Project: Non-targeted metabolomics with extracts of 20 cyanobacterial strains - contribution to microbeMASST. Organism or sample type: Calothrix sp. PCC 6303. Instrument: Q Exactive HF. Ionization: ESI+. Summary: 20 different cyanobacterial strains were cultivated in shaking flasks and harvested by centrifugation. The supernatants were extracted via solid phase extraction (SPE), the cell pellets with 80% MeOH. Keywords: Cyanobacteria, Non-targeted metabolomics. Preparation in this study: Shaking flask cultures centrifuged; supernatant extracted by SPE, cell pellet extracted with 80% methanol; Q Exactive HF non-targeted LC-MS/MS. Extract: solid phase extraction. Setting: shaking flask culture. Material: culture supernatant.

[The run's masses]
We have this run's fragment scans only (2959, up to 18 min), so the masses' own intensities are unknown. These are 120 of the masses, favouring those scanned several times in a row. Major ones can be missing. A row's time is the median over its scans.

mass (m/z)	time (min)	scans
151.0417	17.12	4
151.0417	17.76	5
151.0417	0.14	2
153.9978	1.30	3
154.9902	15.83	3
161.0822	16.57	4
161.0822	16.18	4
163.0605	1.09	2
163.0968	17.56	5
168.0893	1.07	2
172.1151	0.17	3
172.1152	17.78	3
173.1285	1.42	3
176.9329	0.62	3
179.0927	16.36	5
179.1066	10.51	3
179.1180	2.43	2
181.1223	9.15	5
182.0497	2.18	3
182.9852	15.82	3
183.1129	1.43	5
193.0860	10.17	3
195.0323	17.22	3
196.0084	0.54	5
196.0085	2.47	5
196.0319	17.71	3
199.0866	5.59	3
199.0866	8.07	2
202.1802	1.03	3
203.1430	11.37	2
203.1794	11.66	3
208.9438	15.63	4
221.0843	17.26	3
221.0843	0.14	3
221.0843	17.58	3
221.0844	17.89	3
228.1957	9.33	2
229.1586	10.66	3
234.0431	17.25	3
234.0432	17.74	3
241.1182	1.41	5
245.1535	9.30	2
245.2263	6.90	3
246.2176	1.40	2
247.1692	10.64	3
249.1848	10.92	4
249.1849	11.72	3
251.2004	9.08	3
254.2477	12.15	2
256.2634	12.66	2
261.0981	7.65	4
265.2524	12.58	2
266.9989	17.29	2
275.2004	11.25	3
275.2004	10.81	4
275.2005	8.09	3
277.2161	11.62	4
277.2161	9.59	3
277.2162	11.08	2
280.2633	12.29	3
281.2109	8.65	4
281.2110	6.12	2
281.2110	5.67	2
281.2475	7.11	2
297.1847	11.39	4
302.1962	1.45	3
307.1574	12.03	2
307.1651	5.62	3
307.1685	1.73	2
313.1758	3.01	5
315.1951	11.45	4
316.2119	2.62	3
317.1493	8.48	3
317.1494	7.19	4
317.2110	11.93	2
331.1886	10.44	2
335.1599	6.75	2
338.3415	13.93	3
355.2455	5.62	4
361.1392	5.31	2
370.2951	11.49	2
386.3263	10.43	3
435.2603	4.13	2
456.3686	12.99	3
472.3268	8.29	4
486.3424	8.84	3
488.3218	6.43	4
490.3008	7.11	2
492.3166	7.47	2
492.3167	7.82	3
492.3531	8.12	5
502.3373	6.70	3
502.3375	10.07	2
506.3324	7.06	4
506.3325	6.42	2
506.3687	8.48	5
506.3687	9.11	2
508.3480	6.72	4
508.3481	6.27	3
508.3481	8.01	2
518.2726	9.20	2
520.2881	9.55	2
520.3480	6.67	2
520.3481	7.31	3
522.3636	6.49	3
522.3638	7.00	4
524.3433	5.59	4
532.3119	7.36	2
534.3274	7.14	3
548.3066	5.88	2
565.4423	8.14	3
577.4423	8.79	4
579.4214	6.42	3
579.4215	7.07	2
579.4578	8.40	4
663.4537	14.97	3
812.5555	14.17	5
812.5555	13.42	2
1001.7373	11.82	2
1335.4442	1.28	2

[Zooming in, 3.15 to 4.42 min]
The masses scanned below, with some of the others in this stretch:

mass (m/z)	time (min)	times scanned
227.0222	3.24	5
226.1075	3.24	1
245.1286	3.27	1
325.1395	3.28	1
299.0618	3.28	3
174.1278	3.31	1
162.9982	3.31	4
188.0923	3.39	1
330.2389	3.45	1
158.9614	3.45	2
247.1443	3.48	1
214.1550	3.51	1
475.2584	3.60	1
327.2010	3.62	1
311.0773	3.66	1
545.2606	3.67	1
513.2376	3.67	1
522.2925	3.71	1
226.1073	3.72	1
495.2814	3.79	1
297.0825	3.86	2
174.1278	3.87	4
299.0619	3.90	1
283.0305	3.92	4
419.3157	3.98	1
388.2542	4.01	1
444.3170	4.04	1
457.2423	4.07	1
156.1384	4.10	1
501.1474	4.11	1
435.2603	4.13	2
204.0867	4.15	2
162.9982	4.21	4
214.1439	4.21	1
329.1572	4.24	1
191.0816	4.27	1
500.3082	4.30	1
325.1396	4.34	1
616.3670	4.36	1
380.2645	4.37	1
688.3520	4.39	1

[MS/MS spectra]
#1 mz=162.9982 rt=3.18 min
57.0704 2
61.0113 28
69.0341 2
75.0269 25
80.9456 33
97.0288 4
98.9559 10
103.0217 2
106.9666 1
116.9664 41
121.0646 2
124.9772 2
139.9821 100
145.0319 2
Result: Reads as inorganic or metal-containing ion.

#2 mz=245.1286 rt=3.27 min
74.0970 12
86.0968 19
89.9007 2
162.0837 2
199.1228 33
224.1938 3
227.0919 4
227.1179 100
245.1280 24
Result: C14H17N2O2+; most likely C14H16N2O2 as [M+H]+. No structure assigned.
Fragment ions: m/z 74.0970 C4H12N+; m/z 86.0968 C5H12N+; m/z 199.1228 C13H15N2+; m/z 227.1179 C14H15N2O+; m/z 245.1280 C14H17N2O2+ precursor

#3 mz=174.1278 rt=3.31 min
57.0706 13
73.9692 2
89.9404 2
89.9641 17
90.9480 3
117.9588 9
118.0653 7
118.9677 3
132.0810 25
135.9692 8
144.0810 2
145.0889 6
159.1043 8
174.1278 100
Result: [M+H]+ of C12H15N; best candidate, uncertain: 2,2,4-Trimethyl-1,2-dihydroquinoline, CC1=CC(C)(C)Nc2ccccc21.
Fragment ions: m/z 57.0706 C4H9+; m/z 118.0653 C8H8N+; m/z 132.0810 C9H10N+; m/z 144.0810 C10H10N+; m/z 145.0889 C10H11N+•; m/z 159.1043 C11H13N+•; m/z 174.1278 C12H16N+ precursor
Possible structures for C12H15N [M+H]+ (probability): 60% 2,2,4-Trimethyl-1,2-dihydroquinoline, CC1=CC(C)(C)Nc2ccccc21; 6% 3-tert-butyl-1H-indole, CC(C)(C)c1c[nH]c2ccccc12; 4% 2-tert-butyl-3H-indole, CC(C)(C)C1=Nc2ccccc2C1; 30% not listed

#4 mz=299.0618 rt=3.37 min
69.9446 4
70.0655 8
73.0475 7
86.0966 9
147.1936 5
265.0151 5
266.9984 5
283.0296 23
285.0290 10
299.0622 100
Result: Reads as metal adduct ion.

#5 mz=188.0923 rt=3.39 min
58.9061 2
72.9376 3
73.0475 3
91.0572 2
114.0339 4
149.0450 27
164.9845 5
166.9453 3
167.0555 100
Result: Reads as siloxane background ion.

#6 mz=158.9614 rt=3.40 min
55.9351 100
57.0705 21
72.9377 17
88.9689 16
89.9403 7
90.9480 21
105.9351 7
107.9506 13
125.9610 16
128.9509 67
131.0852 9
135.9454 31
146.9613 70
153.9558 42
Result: Reads as salt cluster ion.

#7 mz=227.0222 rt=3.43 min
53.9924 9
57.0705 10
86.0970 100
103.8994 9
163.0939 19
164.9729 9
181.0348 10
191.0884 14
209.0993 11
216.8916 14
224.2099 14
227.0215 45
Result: Reads as inorganic or metal-containing ion. A better scan would help confirm this.

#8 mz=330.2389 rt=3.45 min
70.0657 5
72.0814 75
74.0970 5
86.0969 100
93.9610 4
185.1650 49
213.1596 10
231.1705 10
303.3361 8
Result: C16H32N3O4+; most likely C16H31N3O4 as [M+H]+. No structure assigned.
Fragment ions: m/z 70.0657 C4H8N+; m/z 72.0814 C4H10N+; m/z 74.0970 C4H12N+; m/z 86.0969 C5H12N+; m/z 185.1650 C10H21N2O+; m/z 213.1596 C11H21N2O2+; m/z 231.1705 C11H23N2O3+
Possible structures for C16H31N3O4 [M+H]+ (probability): 11% Leu-Val-Val, CC(C)CC(N)C(=O)NC(C(=O)NC(C(=O)O)C(C)C)C(C)C; 5% Ile-Val-Val, CCC(C)C(N)C(=O)NC(C(=O)NC(C(=O)O)C(C)C)C(C)C; 5% Val-Ile-Val, CCC(C)C(NC(=O)C(N)C(C)C)C(=O)NC(C(=O)O)C(C)C; 3% Val-Leu-Val, CC(C)CC(NC(=O)C(N)C(C)C)C(=O)NC(C(=O)O)C(C)C; 76% not listed

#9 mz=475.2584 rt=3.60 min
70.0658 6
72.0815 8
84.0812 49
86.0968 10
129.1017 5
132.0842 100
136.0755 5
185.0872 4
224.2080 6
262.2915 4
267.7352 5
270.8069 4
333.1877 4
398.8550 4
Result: Small ions: 86.0968 C5H12N+, 84.0812 C5H10N+. Often a marker: 84.0812 (lysine or pipecolate immonium); isomers are possible. Formula: undetermined. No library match.

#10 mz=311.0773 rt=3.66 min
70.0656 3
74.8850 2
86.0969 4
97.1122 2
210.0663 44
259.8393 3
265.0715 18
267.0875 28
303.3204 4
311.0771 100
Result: C15H11N4O4+; most likely C15H10N4O4 as [M+H]+. No structure assigned.
Fragment ions: m/z 210.0663 C12H8N3O+; m/z 267.0875 C14H11N4O2+; m/z 311.0771 C15H11N4O4+ precursor

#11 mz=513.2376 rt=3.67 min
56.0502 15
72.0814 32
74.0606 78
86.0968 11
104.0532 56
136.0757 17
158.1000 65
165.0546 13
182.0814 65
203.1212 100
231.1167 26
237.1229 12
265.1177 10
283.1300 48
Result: C23H37N4O7S+; most likely C23H36N4O7S as [M+H]+. No structure assigned.
Fragment ions: m/z 56.0502 C3H6N+; m/z 72.0814 C4H10N+; m/z 74.0606 C3H8NO+; m/z 86.0968 C5H12N+; m/z 104.0532 C4H10NS+; m/z 136.0757 C8H10NO+; m/z 158.1000 C8H16NS+; m/z 165.0546 C9H9O3+; m/z 182.0814 C9H12NO3+; m/z 203.1212 C9H19N2OS+; m/z 237.1229 C12H17N2O3+; m/z 283.1300 C13H19N2O5+
Possible structures for C23H36N4O7S [M+H]+ (probability): 11% CSCCC(N)C(=O)NC(C(=O)NC(C(=O)NC(Cc1ccc(O)cc1)C(=O)O)C(C)O)C(C)C (in silico); 4% CSCCC(NC(=O)C(N)C(C)C)C(=O)NC(C(=O)NC(Cc1ccc(O)cc1)C(=O)O)C(C)O (in silico); 85% not listed

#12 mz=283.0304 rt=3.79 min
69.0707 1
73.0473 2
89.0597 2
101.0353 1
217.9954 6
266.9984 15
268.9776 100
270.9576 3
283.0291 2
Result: Reads as inorganic or metal-containing ion.

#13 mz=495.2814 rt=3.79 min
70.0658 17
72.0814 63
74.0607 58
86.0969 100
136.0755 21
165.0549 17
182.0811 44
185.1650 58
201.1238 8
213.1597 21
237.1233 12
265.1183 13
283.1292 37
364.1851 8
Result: C24H39N4O7+; most likely C24H38N4O7 as [M+H]+. No structure assigned. Class: Polypeptides.
Fragment ions: m/z 70.0658 C4H8N+; m/z 72.0814 C4H10N+; m/z 74.0607 C3H8NO+; m/z 86.0969 C5H12N+; m/z 136.0755 C8H10NO+; m/z 165.0549 C9H9O3+; m/z 182.0811 C9H12NO3+; m/z 185.1650 C10H21N2O+; m/z 201.1238 C9H17N2O3+; m/z 213.1597 C11H21N2O2+; m/z 237.1233 C12H17N2O3+; m/z 265.1183 C13H17N2O4+; m/z 283.1292 C13H19N2O5+

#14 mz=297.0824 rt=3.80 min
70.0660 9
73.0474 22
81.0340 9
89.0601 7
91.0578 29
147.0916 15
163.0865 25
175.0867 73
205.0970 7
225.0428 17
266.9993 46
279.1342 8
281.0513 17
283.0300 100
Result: Probably not a sample metabolite as such: iron adduct ion, FeC10H25O4S+.

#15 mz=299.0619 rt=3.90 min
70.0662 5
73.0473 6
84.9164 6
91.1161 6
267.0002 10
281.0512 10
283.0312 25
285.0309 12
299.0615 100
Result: Reads as metal adduct ion.

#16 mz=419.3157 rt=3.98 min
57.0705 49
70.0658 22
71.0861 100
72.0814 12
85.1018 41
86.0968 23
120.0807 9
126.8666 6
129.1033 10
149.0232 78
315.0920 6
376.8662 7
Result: Small ions: 149.0232 C8H5O3+, 120.0807 C8H10N+, 86.0968 C5H12N+, 85.1018 C6H13+, 71.0861 C5H11+. Often a marker: 149.0232 (phthalate), 86.0968 (leucine or isoleucine immonium); isomers are possible. Formula: undetermined. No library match.

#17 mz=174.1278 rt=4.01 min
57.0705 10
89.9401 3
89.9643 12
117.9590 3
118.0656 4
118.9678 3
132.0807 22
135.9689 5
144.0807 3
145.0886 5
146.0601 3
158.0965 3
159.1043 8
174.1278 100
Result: [M+H]+ of C12H15N; best candidate, uncertain: 2,2,4-Trimethyl-1,2-dihydroquinoline, CC1=CC(C)(C)Nc2ccccc21.
Fragment ions: m/z 57.0705 C4H9+; m/z 118.0656 C8H8N+; m/z 132.0807 C9H10N+; m/z 144.0807 C10H10N+; m/z 145.0886 C10H11N+•; m/z 158.0965 C11H12N+; m/z 159.1043 C11H13N+•; m/z 174.1278 C12H16N+ precursor
Possible structures for C12H15N [M+H]+ (probability): 60% 2,2,4-Trimethyl-1,2-dihydroquinoline, CC1=CC(C)(C)Nc2ccccc21; 6% 3-tert-butyl-1H-indole, CC(C)(C)c1c[nH]c2ccccc12; 4% 2-tert-butyl-3H-indole, CC(C)(C)C1=Nc2ccccc2C1; 30% not listed

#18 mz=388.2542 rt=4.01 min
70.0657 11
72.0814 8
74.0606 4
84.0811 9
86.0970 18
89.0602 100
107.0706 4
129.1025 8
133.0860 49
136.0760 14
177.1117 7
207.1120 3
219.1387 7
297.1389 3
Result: Likely Octaethylene glycol, OCCOCCOCCOCCOCCOCCOCCOCCO (C16H34O9, [M+NH4]+). Class: Organooxygen compounds.
Fragment ions: m/z 89.0602 C4H9O2+ (*CCOCCO); m/z 107.0706 C4H11O3+ (*OCCOCCO); m/z 133.0860 C6H13O3+ (*CCOCCOCCO); m/z 177.1117 C8H17O4+ (*CCOCCOCCOCCO)
Possible structures for C16H34O9 [M+NH4]+ (probability): 87% Octaethylene glycol, OCCOCCOCCOCCOCCOCCOCCOCCO; 13% not listed

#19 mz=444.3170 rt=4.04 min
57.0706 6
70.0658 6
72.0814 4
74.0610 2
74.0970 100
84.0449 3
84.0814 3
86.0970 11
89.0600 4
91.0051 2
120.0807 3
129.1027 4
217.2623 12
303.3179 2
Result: Small ions: 86.0970 C5H12N+, 74.0970 C4H12N+. Formula: undetermined. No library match.

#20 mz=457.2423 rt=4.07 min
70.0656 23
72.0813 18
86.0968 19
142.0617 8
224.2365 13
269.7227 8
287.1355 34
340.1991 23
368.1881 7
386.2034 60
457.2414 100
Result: C22H34N4NaO5+; most likely C22H34N4O5 as [M+Na]+. No structure assigned. Class: Polypeptides. Another ion of the same compound would help confirm this.
Fragment ions: m/z 70.0656 C4H8N+; m/z 72.0813 C4H10N+; m/z 86.0968 C5H12N+; m/z 142.0617 C5H8N3O2+; m/z 287.1355 C11H19N4O5+; m/z 340.1991 C17H28N2O5+•; m/z 457.2414 C22H34N4NaO5+ precursor

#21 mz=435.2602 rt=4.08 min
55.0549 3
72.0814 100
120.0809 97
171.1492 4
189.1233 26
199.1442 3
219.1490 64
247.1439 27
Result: Elutes with scan 20, and the two masses fit one molecule, C22H34N4O5, as [M+Na]+ there and [M+H]+ here. That would make the ion C22H35N4O5+.
Fragment ions: m/z 72.0814 C4H10N+; m/z 120.0809 C8H10N+; m/z 171.1492 C9H19N2O+; m/z 189.1233 C8H17N2O3+; m/z 219.1490 C13H19N2O+; m/z 247.1439 C14H19N2O2+

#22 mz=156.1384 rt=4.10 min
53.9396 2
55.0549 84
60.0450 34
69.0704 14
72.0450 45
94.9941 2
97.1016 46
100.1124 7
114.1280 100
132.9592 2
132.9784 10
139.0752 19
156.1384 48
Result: C9H18NO+; most likely C9H17NO as [M+H]+. No structure assigned.
Fragment ions: m/z 55.0549 C4H7+; m/z 60.0450 C2H6NO+; m/z 69.0704 C5H9+; m/z 72.0450 C3H6NO+; m/z 97.1016 C7H13+; m/z 100.1124 C6H14N+; m/z 114.1280 C7H16N+; m/z 156.1384 C9H18NO+ precursor
Possible structures (probability): 19% C=CCCCCCNC(C)=O as [M+H]+ (in silico); 7% N-(7-hydroxyheptyl)acetamide, CC(=O)NCCCCCCCO as [M+H-H2O]+; 74% not listed

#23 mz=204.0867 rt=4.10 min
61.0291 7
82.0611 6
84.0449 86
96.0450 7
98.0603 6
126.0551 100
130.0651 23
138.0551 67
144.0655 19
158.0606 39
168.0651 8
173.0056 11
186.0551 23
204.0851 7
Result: Likely N-acetylglucosamine, CC(=O)NC1C(O)OC(CO)C(O)C1O or a close isomer (C8H15NO6, [M+H-H2O]+). Class: Organooxygen compounds.
Fragment ions: m/z 61.0291 C2H5O2+; m/z 84.0449 C4H6NO+; m/z 96.0450 C5H6NO+; m/z 98.0603 C5H8NO+; m/z 126.0551 C6H8NO2+; m/z 138.0551 C7H8NO2+; m/z 144.0655 C6H10NO3+; m/z 168.0651 C8H10NO3+; m/z 204.0851 C8H14NO5+ precursor
Possible structures for C8H15NO6 [M+H-H2O]+ (probability): 44% N-acetylglucosamine, CC(=O)NC1C(O)OC(CO)C(O)C1O; 5% N-Acetyl-D-Mannosamine, CC(=O)NC(C=O)C(O)C(O)C(O)CO; 51% not listed

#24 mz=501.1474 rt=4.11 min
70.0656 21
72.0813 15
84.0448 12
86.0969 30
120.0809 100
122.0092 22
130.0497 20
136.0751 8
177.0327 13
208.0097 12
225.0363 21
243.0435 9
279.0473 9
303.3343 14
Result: C20H29N4O7S2+; most likely C20H28N4O7S2 as [M+H]+. No structure assigned. Class: Polypeptides.
Fragment ions: m/z 70.0656 C4H8N+; m/z 72.0813 C4H10N+; m/z 84.0448 C4H6NO+; m/z 86.0969 C5H12N+; m/z 120.0809 C8H10N+; m/z 130.0497 C5H8NO3+; m/z 136.0751 C8H10NO+; m/z 177.0327 C5H9N2O3S+; m/z 208.0097 C6H10NO3S2+; m/z 225.0363 C6H13N2O3S2+
Possible structures for C20H28N4O7S2 [M+H]+ (probability): 13% CSSCC(NC(=O)CCC(NC(=O)C(N)Cc1ccccc1)C(=O)O)C(=O)NCC(=O)O (in silico); 87% not listed

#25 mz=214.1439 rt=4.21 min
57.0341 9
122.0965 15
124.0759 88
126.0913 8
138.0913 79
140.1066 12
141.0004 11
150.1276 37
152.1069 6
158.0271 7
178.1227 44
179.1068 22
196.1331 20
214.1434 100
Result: Composition C11H20NO3+; not identified further.
Fragment ions: m/z 57.0341 C3H5O+; m/z 122.0965 C8H12N+; m/z 124.0759 C7H10NO+; m/z 126.0913 C7H12NO+; m/z 138.0913 C8H12NO+; m/z 140.1066 C8H14NO+; m/z 150.1276 C10H16N+; m/z 152.1069 C9H14NO+; m/z 178.1227 C11H16NO+; m/z 179.1068 C11H15O2+; m/z 196.1331 C11H18NO2+; m/z 214.1434 C11H20NO3+ precursor

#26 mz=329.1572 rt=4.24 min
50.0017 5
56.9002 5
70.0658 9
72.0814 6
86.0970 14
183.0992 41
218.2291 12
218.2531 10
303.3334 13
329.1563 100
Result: Neutral losses: C6H10O4 to 183.0992. Small ions: 86.0970 C5H12N+, 72.0814 C4H10N+. Often a marker: 86.0970 (leucine or isoleucine immonium); isomers are possible. Formula: undetermined. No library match.

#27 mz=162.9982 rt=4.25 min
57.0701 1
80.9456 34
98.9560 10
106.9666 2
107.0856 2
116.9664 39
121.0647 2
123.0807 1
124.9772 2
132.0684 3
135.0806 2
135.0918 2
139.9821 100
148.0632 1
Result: Reads as inorganic or metal-containing ion.

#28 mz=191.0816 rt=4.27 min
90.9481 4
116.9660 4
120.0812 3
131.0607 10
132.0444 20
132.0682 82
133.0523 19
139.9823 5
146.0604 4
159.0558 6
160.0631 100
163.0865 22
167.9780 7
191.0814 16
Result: Composition C10H11N2O2+; not identified further. Class: Indoles and derivatives.
Fragment ions: m/z 131.0607 C8H7N2+; m/z 132.0444 C8H6NO+; m/z 132.0682 C8H8N2+•; m/z 133.0523 C8H7NO+•; m/z 159.0558 C9H7N2O+; m/z 160.0631 C9H8N2O+•; m/z 163.0865 C9H11N2O+; m/z 191.0814 C10H11N2O2+ precursor

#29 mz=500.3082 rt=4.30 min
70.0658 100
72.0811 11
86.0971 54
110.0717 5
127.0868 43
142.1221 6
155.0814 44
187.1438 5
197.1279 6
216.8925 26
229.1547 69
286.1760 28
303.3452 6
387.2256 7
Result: C23H42N5O7+; most likely C23H41N5O7 as [M+H]+. No structure assigned. Class: Polypeptides.
Fragment ions: m/z 70.0658 C4H8N+; m/z 72.0811 C4H10N+; m/z 86.0971 C5H12N+; m/z 110.0717 C5H8N3+; m/z 127.0868 C6H11N2O+; m/z 142.1221 C8H16NO+; m/z 155.0814 C7H11N2O2+; m/z 187.1438 C9H19N2O2+; m/z 229.1547 C11H21N2O3+; m/z 286.1760 C13H24N3O4+

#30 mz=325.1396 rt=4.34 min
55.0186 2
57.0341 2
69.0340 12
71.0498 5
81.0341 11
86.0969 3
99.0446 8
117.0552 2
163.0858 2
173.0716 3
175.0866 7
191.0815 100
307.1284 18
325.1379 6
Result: Likely Quinoxalinedione + 2Methyl +, Cc1cc2[nH]c(=O)c(=O)n(CC(O)C(O)C(O)CO)c2cc1C (C15H20N2O6, [M+H]+). Class: Diazanaphthalenes.
Fragment ions: m/z 69.0340 C4H5O+; m/z 71.0498 C4H7O+; m/z 81.0341 C5H5O+; m/z 99.0446 C5H7O2+; m/z 175.0866 C10H11N2O+; m/z 191.0815 C10H11N2O2+ (*n1c(=O)c(=O)[nH]c2cc(C)c(C)cc21); m/z 325.1379 C15H21N2O6+ precursor
Possible structures for C15H20N2O6 [M+H]+ (probability): 72% Quinoxalinedione + 2Methyl +, Cc1cc2[nH]c(=O)c(=O)n(CC(O)C(O)C(O)CO)c2cc1C; 28% not listed

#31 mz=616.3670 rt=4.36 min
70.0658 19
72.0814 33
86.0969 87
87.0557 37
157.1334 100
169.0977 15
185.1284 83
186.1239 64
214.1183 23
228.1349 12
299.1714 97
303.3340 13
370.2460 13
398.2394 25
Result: Small ions: 169.0977 C8H13N2O2+, 157.1334 C8H17N2O+, 87.0557 C3H7N2O+, 86.0969 C5H12N+. Often a marker: 86.0969 (leucine or isoleucine immonium); isomers are possible. Formula: undetermined. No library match.

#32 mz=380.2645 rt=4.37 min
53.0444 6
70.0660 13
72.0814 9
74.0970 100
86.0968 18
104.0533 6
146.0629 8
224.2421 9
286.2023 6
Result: Small ions: 86.0968 C5H12N+, 74.0970 C4H12N+. Often a marker: 86.0968 (leucine or isoleucine immonium); isomers are possible. Tentative formulas, best first: C18H38NO7+, score 0.60. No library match.

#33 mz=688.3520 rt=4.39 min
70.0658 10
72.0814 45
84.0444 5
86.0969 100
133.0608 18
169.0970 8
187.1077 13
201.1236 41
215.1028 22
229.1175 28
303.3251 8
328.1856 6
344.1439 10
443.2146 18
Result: Small ions: 86.0969 C5H12N+, 84.0444 C4H6NO+. Often a marker: 86.0969 (leucine or isoleucine immonium); isomers are possible. Formula: undetermined. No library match.

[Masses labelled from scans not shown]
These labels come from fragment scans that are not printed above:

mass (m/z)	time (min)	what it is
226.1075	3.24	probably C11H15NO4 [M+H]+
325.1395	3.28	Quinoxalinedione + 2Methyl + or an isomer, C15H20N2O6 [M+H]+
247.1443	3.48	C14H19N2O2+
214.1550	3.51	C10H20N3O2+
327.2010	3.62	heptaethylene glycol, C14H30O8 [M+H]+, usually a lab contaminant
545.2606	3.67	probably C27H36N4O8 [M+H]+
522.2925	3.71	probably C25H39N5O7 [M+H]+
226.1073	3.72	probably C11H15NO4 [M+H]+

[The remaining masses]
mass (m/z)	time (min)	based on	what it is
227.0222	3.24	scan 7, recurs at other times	probably an inorganic or metal-containing ion (perhaps background, or a peak's tail)
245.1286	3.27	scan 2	probably C14H16N2O2 [M+H]+
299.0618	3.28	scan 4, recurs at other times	probably a metal adduct ion (perhaps background, or a peak's tail)
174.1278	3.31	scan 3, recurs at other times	tentatively 2,2,4-Trimethyl-1,2-dihydroquinoline, C12H15N [M+H]+, usually a lab contaminant (perhaps background, or a peak's tail)
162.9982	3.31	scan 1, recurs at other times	probably an inorganic or metal-containing ion (perhaps background, or a peak's tail)
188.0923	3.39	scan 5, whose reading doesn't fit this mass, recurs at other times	unknown (perhaps background, or a peak's tail)
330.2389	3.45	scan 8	probably C16H31N3O4 [M+H]+
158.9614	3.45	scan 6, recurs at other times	probably a salt cluster ion (perhaps background, or a peak's tail)
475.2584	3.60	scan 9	unknown
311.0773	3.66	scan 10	probably C15H10N4O4 [M+H]+
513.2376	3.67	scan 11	probably C23H36N4O7S [M+H]+
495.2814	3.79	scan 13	probably C24H38N4O7 [M+H]+
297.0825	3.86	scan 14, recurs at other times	probably an iron adduct ion (perhaps background, or a peak's tail)
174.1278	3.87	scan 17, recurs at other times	tentatively 2,2,4-Trimethyl-1,2-dihydroquinoline, C12H15N [M+H]+, usually a lab contaminant (perhaps background, or a peak's tail)
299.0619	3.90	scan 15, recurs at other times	probably a metal adduct ion (perhaps background, or a peak's tail)
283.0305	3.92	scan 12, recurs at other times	probably an inorganic or metal-containing ion (perhaps background, or a peak's tail)
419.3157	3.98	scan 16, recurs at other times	unknown (perhaps background, or a peak's tail)
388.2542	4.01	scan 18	likely Octaethylene glycol, C16H34O9 [M+NH4]+, usually a lab contaminant
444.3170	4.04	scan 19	unknown
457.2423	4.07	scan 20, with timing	probably [M+Na]+ of the molecule that gives 435.2603 (C22H34N4O5)
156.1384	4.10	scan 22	probably C9H17NO [M+H]+
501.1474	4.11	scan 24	probably C20H28N4O7S2 [M+H]+
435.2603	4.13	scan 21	probably C22H34N4O5 [M+H]+
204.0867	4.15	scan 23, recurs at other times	likely N-acetylglucosamine or an isomer, C8H15NO6 [M+H-H2O]+ (perhaps background, or a peak's tail)
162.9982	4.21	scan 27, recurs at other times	probably an inorganic or metal-containing ion (perhaps background, or a peak's tail)
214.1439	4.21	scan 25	C11H20NO3+
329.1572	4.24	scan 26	unknown
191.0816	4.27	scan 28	C10H11N2O2+
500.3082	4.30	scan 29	probably C23H41N5O7 [M+H]+
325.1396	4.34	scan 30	likely Quinoxalinedione + 2Methyl +, C15H20N2O6 [M+H]+
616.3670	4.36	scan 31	unknown
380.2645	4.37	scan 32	unknown
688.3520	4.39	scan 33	unknown

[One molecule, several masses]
- At 4.13 min, 2 masses probably come from one molecule, C22H34N4O5: 435.2603 [M+H]+ and 457.2423 [M+Na]+.